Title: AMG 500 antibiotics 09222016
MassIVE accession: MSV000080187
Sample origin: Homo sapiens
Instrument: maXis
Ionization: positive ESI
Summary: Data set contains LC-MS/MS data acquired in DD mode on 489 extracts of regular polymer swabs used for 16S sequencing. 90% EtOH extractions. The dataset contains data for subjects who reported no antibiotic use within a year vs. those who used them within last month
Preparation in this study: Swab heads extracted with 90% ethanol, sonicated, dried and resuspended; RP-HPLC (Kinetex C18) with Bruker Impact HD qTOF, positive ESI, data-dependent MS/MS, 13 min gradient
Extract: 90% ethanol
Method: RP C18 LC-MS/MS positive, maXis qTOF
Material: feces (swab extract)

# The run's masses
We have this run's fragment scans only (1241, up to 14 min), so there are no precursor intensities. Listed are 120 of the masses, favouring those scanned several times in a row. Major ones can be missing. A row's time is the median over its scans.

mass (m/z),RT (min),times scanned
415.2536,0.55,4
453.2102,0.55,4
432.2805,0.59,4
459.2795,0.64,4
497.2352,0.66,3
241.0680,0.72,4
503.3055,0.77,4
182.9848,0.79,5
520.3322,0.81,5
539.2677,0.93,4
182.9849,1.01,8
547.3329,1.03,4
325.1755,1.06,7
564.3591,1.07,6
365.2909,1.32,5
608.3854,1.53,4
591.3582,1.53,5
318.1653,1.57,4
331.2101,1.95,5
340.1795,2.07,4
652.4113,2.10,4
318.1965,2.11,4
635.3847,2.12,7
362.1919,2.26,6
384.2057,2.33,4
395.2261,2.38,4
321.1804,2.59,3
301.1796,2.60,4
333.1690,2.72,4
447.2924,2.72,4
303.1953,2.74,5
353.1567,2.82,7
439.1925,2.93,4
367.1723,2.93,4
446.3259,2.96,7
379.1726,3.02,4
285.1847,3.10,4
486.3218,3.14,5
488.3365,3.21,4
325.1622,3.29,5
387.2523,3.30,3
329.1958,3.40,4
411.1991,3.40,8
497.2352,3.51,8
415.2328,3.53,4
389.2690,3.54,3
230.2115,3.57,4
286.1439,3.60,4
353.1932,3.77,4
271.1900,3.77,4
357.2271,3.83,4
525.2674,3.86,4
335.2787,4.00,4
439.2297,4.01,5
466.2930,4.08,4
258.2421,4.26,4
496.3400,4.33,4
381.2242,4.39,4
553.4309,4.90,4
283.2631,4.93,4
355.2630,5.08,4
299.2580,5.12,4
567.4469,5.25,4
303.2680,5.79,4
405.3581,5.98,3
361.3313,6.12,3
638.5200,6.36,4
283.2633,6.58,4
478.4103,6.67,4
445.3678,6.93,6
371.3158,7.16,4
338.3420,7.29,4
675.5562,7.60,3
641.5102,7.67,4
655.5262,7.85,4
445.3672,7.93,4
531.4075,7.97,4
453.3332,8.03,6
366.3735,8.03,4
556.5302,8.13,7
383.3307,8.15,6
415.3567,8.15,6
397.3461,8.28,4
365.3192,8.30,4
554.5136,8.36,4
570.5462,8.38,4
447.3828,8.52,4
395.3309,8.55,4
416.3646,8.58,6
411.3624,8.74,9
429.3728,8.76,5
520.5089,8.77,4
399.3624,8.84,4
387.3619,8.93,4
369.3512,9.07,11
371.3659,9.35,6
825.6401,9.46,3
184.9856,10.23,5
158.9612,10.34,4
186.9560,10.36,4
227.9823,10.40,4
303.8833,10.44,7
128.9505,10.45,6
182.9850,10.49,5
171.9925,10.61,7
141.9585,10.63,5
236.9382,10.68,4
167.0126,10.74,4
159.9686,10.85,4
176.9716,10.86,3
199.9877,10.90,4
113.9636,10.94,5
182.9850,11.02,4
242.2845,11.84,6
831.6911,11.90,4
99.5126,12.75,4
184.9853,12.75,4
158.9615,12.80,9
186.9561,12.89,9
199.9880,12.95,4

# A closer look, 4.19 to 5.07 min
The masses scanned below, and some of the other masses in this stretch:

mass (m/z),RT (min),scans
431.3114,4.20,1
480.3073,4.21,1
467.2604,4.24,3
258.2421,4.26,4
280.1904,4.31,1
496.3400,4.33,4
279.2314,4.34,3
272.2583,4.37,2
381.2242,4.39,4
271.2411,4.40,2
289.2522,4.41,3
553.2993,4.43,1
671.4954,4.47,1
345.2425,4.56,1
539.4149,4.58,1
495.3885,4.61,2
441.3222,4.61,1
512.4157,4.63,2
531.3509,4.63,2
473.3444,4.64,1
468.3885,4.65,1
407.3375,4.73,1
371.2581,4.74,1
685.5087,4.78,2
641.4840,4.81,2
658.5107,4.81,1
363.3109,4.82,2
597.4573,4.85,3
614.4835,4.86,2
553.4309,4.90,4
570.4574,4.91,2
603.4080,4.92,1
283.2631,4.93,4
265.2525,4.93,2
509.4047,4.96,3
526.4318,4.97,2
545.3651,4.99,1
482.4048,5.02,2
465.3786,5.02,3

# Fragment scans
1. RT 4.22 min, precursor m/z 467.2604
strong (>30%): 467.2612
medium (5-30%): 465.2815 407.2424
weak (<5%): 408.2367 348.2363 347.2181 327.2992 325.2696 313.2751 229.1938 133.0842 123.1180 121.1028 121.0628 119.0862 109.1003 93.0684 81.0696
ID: Best ion formula, uncertain: C23H40NaO8+.
Peaks: 81.0696: C6H9+; 109.1003: C8H13+; 119.0862: C9H11+; 121.0628: C6H10NaO+; 313.2751: C19H37O3+; 347.2181: C19H32NaO4+; 467.2612: C23H40NaO8+ (precursor)

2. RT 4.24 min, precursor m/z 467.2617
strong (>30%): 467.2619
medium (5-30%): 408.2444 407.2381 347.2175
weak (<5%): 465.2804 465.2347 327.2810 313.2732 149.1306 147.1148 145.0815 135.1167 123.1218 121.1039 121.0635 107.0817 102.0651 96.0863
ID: Best ion formula, uncertain: C23H40NaO8+.
Peaks: 135.1167: C10H15+; 313.2732: C19H37O3+; 347.2175: C19H32NaO4+; 407.2381: C21H36NaO6+ loss of C2H4O2; 467.2619: C23H40NaO8+ (precursor)

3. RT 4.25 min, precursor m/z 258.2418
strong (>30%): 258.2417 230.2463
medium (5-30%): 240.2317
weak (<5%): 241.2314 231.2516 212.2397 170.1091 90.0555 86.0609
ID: Best ion formula, uncertain: C15H32NO2+. A better scan would help confirm this.

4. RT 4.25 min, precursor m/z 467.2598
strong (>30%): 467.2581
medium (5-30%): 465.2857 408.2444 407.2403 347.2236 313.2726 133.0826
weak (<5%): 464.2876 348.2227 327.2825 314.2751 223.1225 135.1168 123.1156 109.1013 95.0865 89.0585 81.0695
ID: Best ion formula, uncertain: C23H40NaO8+. A better scan would help confirm this.

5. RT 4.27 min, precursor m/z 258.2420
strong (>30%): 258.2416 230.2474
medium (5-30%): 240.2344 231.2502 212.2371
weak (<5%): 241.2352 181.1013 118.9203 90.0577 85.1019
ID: Best ion formula, uncertain: C15H32NO2+. A better scan would help confirm this.
Peaks: 85.1019: C6H13+; 212.2371: C14H30N+ loss of CH2O2; 230.2474: C14H32NO+ loss of CO; 258.2416: C15H32NO2+ (precursor)

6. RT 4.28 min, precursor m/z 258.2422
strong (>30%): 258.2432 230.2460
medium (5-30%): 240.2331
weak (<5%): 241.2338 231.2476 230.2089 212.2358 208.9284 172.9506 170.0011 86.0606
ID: Best ion formula, uncertain: C15H32NO2+. A better scan would help confirm this.

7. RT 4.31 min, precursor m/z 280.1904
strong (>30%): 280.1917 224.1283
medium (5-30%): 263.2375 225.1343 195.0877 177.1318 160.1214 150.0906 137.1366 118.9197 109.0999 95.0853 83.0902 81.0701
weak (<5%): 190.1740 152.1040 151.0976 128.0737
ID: Composition C16H26NO3+; not identified further.
Peaks: 81.0701: C6H9+; 95.0853: C7H11+; 150.0906: C9H12NO+; 195.0877: C10H13NO3+•; 224.1283: C12H18NO3+ loss of C4H8; 280.1917: C16H26NO3+ (precursor)

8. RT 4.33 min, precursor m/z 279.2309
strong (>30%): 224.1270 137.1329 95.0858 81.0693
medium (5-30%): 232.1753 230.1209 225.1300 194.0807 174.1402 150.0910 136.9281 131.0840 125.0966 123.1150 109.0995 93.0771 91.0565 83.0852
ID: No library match. No formula scored well. Low-mass fragments fit 137.1329 C10H17+, 125.0966 C8H13O+, 95.0858 C7H11+, 83.0852 C6H11+, 81.0693 C6H9+.

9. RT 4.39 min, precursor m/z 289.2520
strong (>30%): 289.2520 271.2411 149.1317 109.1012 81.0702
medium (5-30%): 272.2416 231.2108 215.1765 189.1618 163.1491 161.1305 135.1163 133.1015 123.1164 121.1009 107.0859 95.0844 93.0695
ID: Ion C20H33O+, likely [M+H]+ of C20H32O; structure open.
Peaks: 81.0702: C6H9+; 93.0695: C7H9+; 107.0859: C8H11+; 109.1012: C8H13+; 121.1009: C9H13+; 123.1164: C9H15+; 133.1015: C10H13+; 135.1163: C10H15+; 149.1317: C11H17+; 231.2108: C17H27+ loss of C3H6O; 271.2411: C20H31+ loss of H2O; 289.2520: C20H33O+ (precursor)

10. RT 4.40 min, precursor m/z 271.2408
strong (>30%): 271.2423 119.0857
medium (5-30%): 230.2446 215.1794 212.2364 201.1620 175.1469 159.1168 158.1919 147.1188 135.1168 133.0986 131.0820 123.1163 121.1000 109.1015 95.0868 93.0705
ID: Elutes with scan 9, and the two masses fit one molecule, C20H32O, as [M+H]+ there and [M+H-H2O]+ here. The ion is then C20H31+.

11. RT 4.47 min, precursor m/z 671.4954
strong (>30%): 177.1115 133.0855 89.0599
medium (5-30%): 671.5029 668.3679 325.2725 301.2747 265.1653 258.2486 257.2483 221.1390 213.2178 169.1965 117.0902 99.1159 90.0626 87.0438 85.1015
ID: Ion C34H71O12+, likely [M+H]+ of C34H70O12; structure open. Class: Organooxygen compounds.
Structure candidates for C34H70O12 [M+H]+, most likely first: 40% CCCCCCCCCCCCOCCOCCOCCOCCOCCOCCOCCOCCOCCOCCOCCO; 60% none of these
Peaks: 85.1015: C6H13+; 87.0438: C4H7O2+; 89.0599: C4H9O2+; 99.1159: C7H15+; 117.0902: C6H13O2+; 133.0855: C6H13O3+; 177.1115: C8H17O4+; 221.1390: C10H21O5+; 257.2483: C16H33O2+; 265.1653: C12H25O6+; 301.2747: C18H37O3+; 325.2725: C20H37O3+

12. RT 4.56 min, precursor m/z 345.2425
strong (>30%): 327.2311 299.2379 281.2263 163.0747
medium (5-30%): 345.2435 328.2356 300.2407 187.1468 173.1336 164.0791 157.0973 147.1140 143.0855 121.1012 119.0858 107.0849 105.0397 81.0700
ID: Composition C22H33O3+; not identified further.
Peaks: 81.0700: C6H9+; 107.0849: C8H11+; 119.0858: C9H11+; 121.1012: C9H13+; 143.0855: C11H11+; 163.0747: C10H11O2+; 281.2263: C21H29+ loss of CH2O2 + H2O; 299.2379: C21H31O+ loss of CH2O2; 327.2311: C22H31O2+ loss of H2O; 345.2435: C22H33O3+ (precursor)

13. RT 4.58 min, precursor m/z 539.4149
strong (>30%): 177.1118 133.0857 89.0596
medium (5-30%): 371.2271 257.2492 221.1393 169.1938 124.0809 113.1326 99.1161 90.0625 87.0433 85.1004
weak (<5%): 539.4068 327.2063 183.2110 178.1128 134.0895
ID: Ion C28H59O9+, likely [M+H]+ of C28H58O9; structure open. Class: Organooxygen compounds.
Structure candidates for C28H58O9 [M+H]+, most likely first: 50% Octaethylene glycol monododecyl ether, CCCCCCCCCCCCOCCOCCOCCOCCOCCOCCOCCOCCO; 50% none of these
Peaks: 85.1004: C6H13+; 87.0433: C4H7O2+; 89.0596: C4H9O2+; 99.1161: C7H15+; 113.1326: C8H17+; 133.0857: C6H13O3+; 177.1118: C8H17O4+; 183.2110: C13H27+; 221.1393: C10H21O5+; 371.2271: C16H35O9+

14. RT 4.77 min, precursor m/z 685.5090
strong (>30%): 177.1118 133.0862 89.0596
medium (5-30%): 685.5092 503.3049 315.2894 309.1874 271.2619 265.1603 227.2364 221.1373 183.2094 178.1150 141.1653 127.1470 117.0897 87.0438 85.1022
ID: [M+H]+ of C35H72O12; a weak lead is CCCCCCCCCCCCCOCCOCCOCCOCCOCCOCCOCCOCCOCCOCCOCCO or something close to it. Class: Organooxygen compounds.
Structure candidates for C35H72O12 [M+H]+, most likely first: 37% CCCCCCCCCCCCCOCCOCCOCCOCCOCCOCCOCCOCCOCCOCCOCCO; 4% CC(C)CCCCCCCCCCOCCOCCOCCOCCOCCOCCOCCOCCOCCOCCOCCO; 59% none of these
Peaks: 87.0438: C4H7O2+; 89.0596: C4H9O2+; 133.0862: C6H13O3+; 177.1118: C8H17O4+; 221.1373: C10H21O5+; 227.2364: C15H31O+; 271.2619: C17H35O2+; 315.2894: C19H39O3+; 503.3049: C22H47O12+; 685.5092: C35H73O12+ (precursor)

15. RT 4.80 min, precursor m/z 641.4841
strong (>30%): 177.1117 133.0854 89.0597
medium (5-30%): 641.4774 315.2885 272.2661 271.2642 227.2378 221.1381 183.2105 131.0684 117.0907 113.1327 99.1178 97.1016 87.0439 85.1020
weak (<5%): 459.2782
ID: [M+H]+ of C33H68O11; a weak lead is C13-Alcohol-10-ethoxylate, CCCCCCCCCCCCCOCCOCCOCCOCCOCCOCCOCCOCCOCCOCCO or something close to it. Class: Organooxygen compounds.
Structure candidates for C33H68O11 [M+H]+, most likely first: 34% C13-Alcohol-10-ethoxylate, CCCCCCCCCCCCCOCCOCCOCCOCCOCCOCCOCCOCCOCCOCCO; 3% CC(C)CCCCCCCCCCOCCOCCOCCOCCOCCOCCOCCOCCOCCOCCO; 63% none of these
Peaks: 85.1020: C6H13+; 87.0439: C4H7O2+; 89.0597: C4H9O2+; 97.1016: C7H13+; 113.1327: C8H17+; 117.0907: C6H13O2+; 133.0854: C6H13O3+; 177.1117: C8H17O4+; 183.2105: C13H27+; 221.1381: C10H21O5+; 227.2378: C15H31O+; 271.2642: C17H35O2+; 315.2885: C19H39O3+; 459.2782: C20H43O11+; 641.4774: C33H69O11+ (precursor)

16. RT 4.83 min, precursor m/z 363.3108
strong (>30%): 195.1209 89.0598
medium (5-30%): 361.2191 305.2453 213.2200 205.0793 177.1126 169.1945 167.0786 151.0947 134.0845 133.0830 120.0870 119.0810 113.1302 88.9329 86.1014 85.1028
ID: [M+H]+ of C20H42O5; a weak lead is 3,6,9,12-Tetraoxatetracosan-1-ol, CCCCCCCCCCCCOCCOCCOCCOCCO or something close to it. Class: Organooxygen compounds. A better scan would help confirm this.
Structure candidates for C20H42O5 [M+H]+, most likely first: 27% 3,6,9,12-Tetraoxatetracosan-1-ol, CCCCCCCCCCCCOCCOCCOCCOCCO; 3% 2-[2-[2-[2-(3-methylundecoxy)ethoxy]ethoxy]ethoxy]ethanol, CCCCCCCCC(C)CCOCCOCCOCCOCCO; 70% none of these
Peaks: 169.1945: C12H25+; 213.2200: C14H29O+

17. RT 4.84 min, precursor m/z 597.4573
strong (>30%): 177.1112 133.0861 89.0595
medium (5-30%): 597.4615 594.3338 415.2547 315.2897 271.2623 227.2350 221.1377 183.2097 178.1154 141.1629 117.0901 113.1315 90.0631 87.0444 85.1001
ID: Ion C31H65O10+, likely [M+H]+ of C31H64O10; structure open. Class: Organooxygen compounds.
Structure candidates for C31H64O10 [M+H]+, most likely first: 35% CCCCCCCCCCCCCOCCOCCOCCOCCOCCOCCOCCOCCOCCO; 4% CCCCCCCCCCC(C)COCCOCCOCCOCCOCCOCCOCCOCCOCCO; 4% CC(C)CCCCCCCCCCOCCOCCOCCOCCOCCOCCOCCOCCOCCO; 3% CCCCCCCC(CCCCC)OCCOCCOCCOCCOCCOCCOCCOCCOCCO; 54% none of these
Peaks: 87.0444: C4H7O2+; 89.0595: C4H9O2+; 113.1315: C8H17+; 117.0901: C6H13O2+; 133.0861: C6H13O3+; 141.1629: C10H21+; 177.1112: C8H17O4+; 183.2097: C13H27+; 221.1377: C10H21O5+; 271.2623: C17H35O2+; 315.2897: C19H39O3+; 415.2547: C18H39O10+; 597.4615: C31H65O10+ (precursor)

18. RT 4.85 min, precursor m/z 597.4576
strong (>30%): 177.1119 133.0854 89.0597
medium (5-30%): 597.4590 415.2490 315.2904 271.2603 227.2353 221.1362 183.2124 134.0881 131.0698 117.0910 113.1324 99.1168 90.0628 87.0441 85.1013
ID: Ion C31H65O10+, likely [M+H]+ of C31H64O10; structure open. Class: Organooxygen compounds.
Structure candidates for C31H64O10 [M+H]+, most likely first: 35% CCCCCCCCCCCCCOCCOCCOCCOCCOCCOCCOCCOCCOCCO; 4% CCCCCCCCCCC(C)COCCOCCOCCOCCOCCOCCOCCOCCOCCO; 4% CC(C)CCCCCCCCCCOCCOCCOCCOCCOCCOCCOCCOCCOCCO; 3% CCCCCCCC(CCCCC)OCCOCCOCCOCCOCCOCCOCCOCCOCCO; 54% none of these
Peaks: 85.1013: C6H13+; 87.0441: C4H7O2+; 89.0597: C4H9O2+; 99.1168: C7H15+; 113.1324: C8H17+; 117.0910: C6H13O2+; 131.0698: C6H11O3+; 133.0854: C6H13O3+; 177.1119: C8H17O4+; 315.2904: C19H39O3+; 597.4590: C31H65O10+ (precursor)

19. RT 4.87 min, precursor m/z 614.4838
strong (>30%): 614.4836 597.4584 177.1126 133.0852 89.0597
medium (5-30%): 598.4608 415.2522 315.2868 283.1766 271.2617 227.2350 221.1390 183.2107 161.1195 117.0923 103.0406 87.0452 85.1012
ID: Elutes with scan 17, and the two masses fit one molecule, C31H64O10, as [M+H]+ there and [M+NH4]+ here. [M+NH4]+ of C31H64O10; a weak lead is CCCCCCCCCCCCCOCCOCCOCCOCCOCCOCCOCCOCCOCCO or something close to it. Class: Organooxygen compounds.
Structure candidates for C31H64O10 [M+NH4]+, most likely first: 37% CCCCCCCCCCCCCOCCOCCOCCOCCOCCOCCOCCOCCOCCO; 6% CC(C)CCCCCCCCCCOCCOCCOCCOCCOCCOCCOCCOCCOCCO; 4% CCCCCCCCCCC(C)COCCOCCOCCOCCOCCOCCOCCOCCOCCO; 53% none of these
Peaks: 85.1012: C6H13+; 89.0597: C4H9O2+; 133.0852: C6H13O3+; 161.1195: C11H15N+•; 177.1126: C8H17O4+; 183.2107: C13H27+; 221.1390: C10H21O5+; 271.2617: C17H35O2+; 283.1766: C12H27O7+; 415.2522: C18H39O10+; 597.4584: C31H65O10+ loss of NH3; 614.4836: C31H68NO10+ (precursor)

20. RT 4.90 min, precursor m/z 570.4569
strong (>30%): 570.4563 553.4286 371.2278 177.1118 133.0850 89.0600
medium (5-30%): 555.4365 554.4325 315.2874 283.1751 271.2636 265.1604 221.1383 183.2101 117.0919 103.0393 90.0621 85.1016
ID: Ion C29H64NO9+, likely [M+NH4]+ of C29H60O9; structure open. Class: Organooxygen compounds.
Structure candidates for C29H60O9 [M+NH4]+, most likely first: 33% CCCCCCCCCCCCCOCCOCCOCCOCCOCCOCCOCCOCCO; 7% CC(C)CCCCCCCCCCOCCOCCOCCOCCOCCOCCOCCOCCO; 60% none of these
Peaks: 85.1016: C6H13+; 89.0600: C4H9O2+; 103.0393: C4H7O3+; 117.0919: C6H13O2+; 133.0850: C6H13O3+; 177.1118: C8H17O4+; 183.2101: C13H27+; 221.1383: C10H21O5+; 271.2636: C17H35O2+; 283.1751: C12H27O7+; 371.2278: C16H35O9+; 553.4286: C29H61O9+ loss of NH3; 570.4563: C29H64NO9+ (precursor)

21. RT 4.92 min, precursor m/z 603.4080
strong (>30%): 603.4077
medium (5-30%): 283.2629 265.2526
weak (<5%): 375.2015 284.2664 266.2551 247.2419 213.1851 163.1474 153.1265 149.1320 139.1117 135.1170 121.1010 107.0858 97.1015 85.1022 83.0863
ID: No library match. Formula candidates: C32H59O10+ 0.28. Low-mass fragments fit 163.1474 C12H19+, 149.1320 C11H17+, 135.1170 C10H15+, 121.1010 C9H13+, 107.0858 C8H11+, 97.1015 C7H13+, 83.0863 C6H11+.

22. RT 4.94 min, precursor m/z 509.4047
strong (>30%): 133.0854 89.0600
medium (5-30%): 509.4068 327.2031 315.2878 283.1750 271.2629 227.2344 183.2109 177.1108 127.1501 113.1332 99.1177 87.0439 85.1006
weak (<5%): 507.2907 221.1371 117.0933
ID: Ion C27H57O8+, likely [M+H]+ of C27H56O8; structure open.
Structure candidates for C27H56O8 [M+H]+, most likely first: 27% CCCCCCCCCCCCCOCCOCCOCCOCCOCCOCCOCCO; 11% CC(C)CCCCCCCCCCOCCOCCOCCOCCOCCOCCOCCO; 62% none of these
Peaks: 85.1006: C6H13+; 87.0439: C4H7O2+; 99.1177: C7H15+; 113.1332: C8H17+; 183.2109: C13H27+; 271.2629: C17H35O2+; 283.1750: C12H27O7+; 315.2878: C19H39O3+; 327.2031: C14H31O8+; 509.4068: C27H57O8+ (precursor)

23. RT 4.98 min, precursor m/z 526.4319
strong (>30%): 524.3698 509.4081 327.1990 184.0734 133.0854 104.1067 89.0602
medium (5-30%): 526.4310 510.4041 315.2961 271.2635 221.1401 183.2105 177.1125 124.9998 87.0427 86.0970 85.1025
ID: Elutes with scan 22, and the two masses fit one molecule, C27H56O8, as [M+H]+ there and [M+NH4]+ here. Going by this scan only: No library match. No formula scored well. Low-mass fragments fit 104.1067 C5H14NO+, 89.0602 C4H9O2+, 86.0970 C5H12N+. Often a marker: 104.1067 (choline), 89.0602 (polyethylene glycol unit); isomers are possible.

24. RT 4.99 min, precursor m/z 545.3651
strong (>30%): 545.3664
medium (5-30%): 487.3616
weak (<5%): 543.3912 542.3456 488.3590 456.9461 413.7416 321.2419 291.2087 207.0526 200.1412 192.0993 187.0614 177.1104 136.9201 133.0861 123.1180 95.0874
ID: Best ion formula, uncertain: C27H54NaO9+. The call may need more than this one scan.
Structure candidates for C27H54O9 [M+Na]+, most likely first: 31% CCCCCCCCCCCCCOCCOCCOCCOCCOCCOCCOCC(=O)O; 69% none of these
Peaks: 133.0861: C6H13O3+; 321.2419: C18H34NaO3+; 545.3664: C27H54NaO9+ (precursor)

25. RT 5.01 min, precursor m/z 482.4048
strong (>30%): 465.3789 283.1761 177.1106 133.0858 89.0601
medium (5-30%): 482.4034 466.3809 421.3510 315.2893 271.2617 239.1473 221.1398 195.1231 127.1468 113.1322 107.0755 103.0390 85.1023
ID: Ion C25H56NO7+, likely [M+NH4]+ of C25H52O7; structure open. Class: Organooxygen compounds.
Structure candidates for C25H52O7 [M+NH4]+, most likely first: 33% CCCCCCCCCCCCCOCCOCCOCCOCCOCCOCCO; 15% CC(C)CCCCCCCCCCOCCOCCOCCOCCOCCOCCO; 52% none of these
Peaks: 103.0390: C4H7O3+; 113.1322: C8H17+; 195.1231: C8H19O5+; 283.1761: C12H27O7+; 421.3510: C23H49O6+ loss of C2H7NO; 465.3789: C25H53O7+ loss of NH3; 482.4034: C25H56NO7+ (precursor)

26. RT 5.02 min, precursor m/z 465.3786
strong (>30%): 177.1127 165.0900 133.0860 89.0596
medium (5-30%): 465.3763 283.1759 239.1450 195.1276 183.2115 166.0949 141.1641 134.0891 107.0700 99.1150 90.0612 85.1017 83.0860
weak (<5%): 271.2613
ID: Elutes with scan 25, and the two masses fit one molecule, C25H52O7, as [M+NH4]+ there and [M+H]+ here. [M+H]+ of C25H52O7; a weak lead is CCCCCCCCCCCCCOCCOCCOCCOCCOCCOCCO or something close to it. Class: Organooxygen compounds.
Structure candidates for C25H52O7 [M+H]+, most likely first: 38% CCCCCCCCCCCCCOCCOCCOCCOCCOCCOCCO; 6% CC(C)CCCCCCCCCCOCCOCCOCCOCCOCCOCCO; 56% none of these
Peaks: 83.0860: C6H11+; 85.1017: C6H13+; 107.0700: C4H11O3+; 141.1641: C10H21+; 165.0900: C10H13O2+; 183.2115: C13H27+; 283.1759: C12H27O7+; 465.3763: C25H53O7+ (precursor)

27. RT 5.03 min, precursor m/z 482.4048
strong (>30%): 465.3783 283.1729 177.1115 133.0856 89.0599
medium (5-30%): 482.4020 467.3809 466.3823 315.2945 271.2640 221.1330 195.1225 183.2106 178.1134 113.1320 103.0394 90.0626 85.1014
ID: Elutes with scan 26, and together they fit one molecule, C25H52O7, as [M+H]+ there and [M+NH4]+ here. So this ion is probably C25H56NO7+.
Peaks: 85.1014: C6H13+; 103.0394: C4H7O3+; 113.1320: C8H17+; 183.2106: C13H27+; 195.1225: C8H19O5+; 465.3783: C25H53O7+ loss of NH3; 482.4020: C25H56NO7+ (precursor)

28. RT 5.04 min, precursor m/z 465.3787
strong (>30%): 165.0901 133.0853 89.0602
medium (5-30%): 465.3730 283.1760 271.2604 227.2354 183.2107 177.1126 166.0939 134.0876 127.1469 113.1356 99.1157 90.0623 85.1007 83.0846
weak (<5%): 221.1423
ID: Elutes with scan 25, and together they fit one molecule, C25H52O7, as [M+NH4]+ there and [M+H]+ here. [M+H]+ of C25H52O7; a weak lead is CCCCCCCCCCCCCOCCOCCOCCOCCOCCOCCO or something close to it. Class: Organooxygen compounds.
Structure candidates for C25H52O7 [M+H]+, most likely first: 38% CCCCCCCCCCCCCOCCOCCOCCOCCOCCOCCO; 6% CC(C)CCCCCCCCCCOCCOCCOCCOCCOCCOCCO; 56% none of these
Peaks: 83.0846: C6H11+; 85.1007: C6H13+; 165.0901: C10H13O2+; 183.2107: C13H27+; 283.1760: C12H27O7+; 465.3730: C25H53O7+ (precursor)

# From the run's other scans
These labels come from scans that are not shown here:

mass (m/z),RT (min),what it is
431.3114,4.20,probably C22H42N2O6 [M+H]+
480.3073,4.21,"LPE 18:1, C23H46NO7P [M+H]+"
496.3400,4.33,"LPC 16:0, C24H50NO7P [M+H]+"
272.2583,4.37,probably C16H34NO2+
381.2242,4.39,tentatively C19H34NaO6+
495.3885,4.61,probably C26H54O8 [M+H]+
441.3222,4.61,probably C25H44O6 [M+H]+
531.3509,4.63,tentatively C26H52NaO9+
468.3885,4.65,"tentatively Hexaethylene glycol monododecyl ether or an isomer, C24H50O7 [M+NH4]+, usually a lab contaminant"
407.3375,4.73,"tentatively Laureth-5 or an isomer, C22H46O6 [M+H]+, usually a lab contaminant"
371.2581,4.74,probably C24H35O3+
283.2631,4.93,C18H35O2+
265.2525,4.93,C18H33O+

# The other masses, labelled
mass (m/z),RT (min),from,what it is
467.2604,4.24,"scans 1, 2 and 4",tentatively C23H40NaO8+
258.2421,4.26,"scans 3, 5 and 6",tentatively C15H32NO2+
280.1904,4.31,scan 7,C16H26NO3+
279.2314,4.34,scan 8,not assigned
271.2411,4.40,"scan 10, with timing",probably [M+H-H2O]+ of the molecule that gives 289.2522 (C20H32O)
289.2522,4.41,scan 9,probably C20H32O [M+H]+
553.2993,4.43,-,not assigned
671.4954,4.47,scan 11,probably C34H70O12 [M+H]+
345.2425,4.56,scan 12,C22H33O3+
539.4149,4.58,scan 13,probably C28H58O9 [M+H]+
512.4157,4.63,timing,probably [M+NH4]+ of the molecule that gives 495.3885 (C26H54O8)
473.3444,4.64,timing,"probably [M+Na]+ of the molecule that gives 468.3885 (tentatively Hexaethylene glycol monododecyl ether or an isomer), usually a lab contaminant"
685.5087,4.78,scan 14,"tentatively CCCCCCCCCCCCCOCCOCCOCCOCCOCCOCCOCCOCCOCCOCCOCCO or an isomer, C35H72O12 [M+H]+, usually a lab contaminant"
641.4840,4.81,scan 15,"tentatively C13-Alcohol-10-ethoxylate or an isomer, C33H68O11 [M+H]+, usually a lab contaminant"
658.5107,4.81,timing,"probably [M+NH4]+ of the molecule that gives 641.4840 (tentatively C13-Alcohol-10-ethoxylate or an isomer), usually a lab contaminant"
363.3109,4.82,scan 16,"tentatively 3,6,9,12-Tetraoxatetracosan-1-ol or an isomer, C20H42O5 [M+H]+, usually a lab contaminant"
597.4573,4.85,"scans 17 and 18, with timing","probably [M+H]+ of the molecule that gives 614.4835 (tentatively CCCCCCCCCCCCCOCCOCCOCCOCCOCCOCCOCCOCCOCCO or an isomer), usually a lab contaminant"
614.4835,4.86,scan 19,"tentatively CCCCCCCCCCCCCOCCOCCOCCOCCOCCOCCOCCOCCOCCO or an isomer, C31H64O10 [M+NH4]+, usually a lab contaminant"
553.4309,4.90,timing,"probably [M+H]+ of the molecule that gives 570.4574 (C29H60O9), in a PEG-type series, so probably a contaminant"
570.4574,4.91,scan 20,"probably C29H60O9 [M+NH4]+, in a PEG-type series, so probably a contaminant"
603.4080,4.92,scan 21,not assigned
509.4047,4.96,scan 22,"probably C27H56O8 [M+H]+, in a PEG-type series, so probably a contaminant"
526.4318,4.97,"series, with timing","probably [M+NH4]+ of the molecule that gives 509.4047 (C27H56O8), in a PEG-type series, so probably a contaminant"
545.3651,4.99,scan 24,tentatively C27H54NaO9+
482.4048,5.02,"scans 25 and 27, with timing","probably [M+NH4]+ of the molecule that gives 465.3786 (tentatively CCCCCCCCCCCCCOCCOCCOCCOCCOCCOCCO or an isomer), usually a lab contaminant"
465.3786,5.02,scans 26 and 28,"tentatively CCCCCCCCCCCCCOCCOCCOCCOCCOCCOCCO or an isomer, C25H52O7 [M+H]+, usually a lab contaminant"

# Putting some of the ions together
- At 4.41 min, 2 masses probably come from one molecule, C20H32O: 289.2522 [M+H]+ and 271.2411 [M+H-H2O]+.
- At 4.61 min, 2 masses probably come from one molecule, C26H54O8: 495.3885 [M+H]+ and 512.4157 [M+NH4]+.
- At 4.65 min, 2 masses probably come from one molecule, tentatively Hexaethylene glycol monododecyl ether or an isomer (C24H50O7), usually a lab contaminant: 468.3885 [M+NH4]+ and 473.3444 [M+Na]+.
- At 4.81 min, 2 masses probably come from one molecule, tentatively C13-Alcohol-10-ethoxylate or an isomer (C33H68O11), usually a lab contaminant: 641.4840 [M+H]+ and 658.5107 [M+NH4]+.
- At 4.86 min, 2 masses probably come from one molecule, tentatively CCCCCCCCCCCCCOCCOCCOCCOCCOCCOCCOCCOCCOCCO or an isomer (C31H64O10), usually a lab contaminant: 614.4835 [M+NH4]+ and 597.4573 [M+H]+.
- At 4.91 min, 2 masses probably come from one molecule, C29H60O9, in a PEG-type series, so probably a contaminant: 570.4574 [M+NH4]+ and 553.4309 [M+H]+.
- At 4.96 min, 2 masses probably come from one molecule, C27H56O8, in a PEG-type series, so probably a contaminant: 509.4047 [M+H]+ and 526.4318 [M+NH4]+.
- At 5.02 min, 2 masses probably come from one molecule, tentatively CCCCCCCCCCCCCOCCOCCOCCOCCOCCOCCO or an isomer (C25H52O7), usually a lab contaminant: 465.3786 [M+H]+ and 482.4048 [M+NH4]+.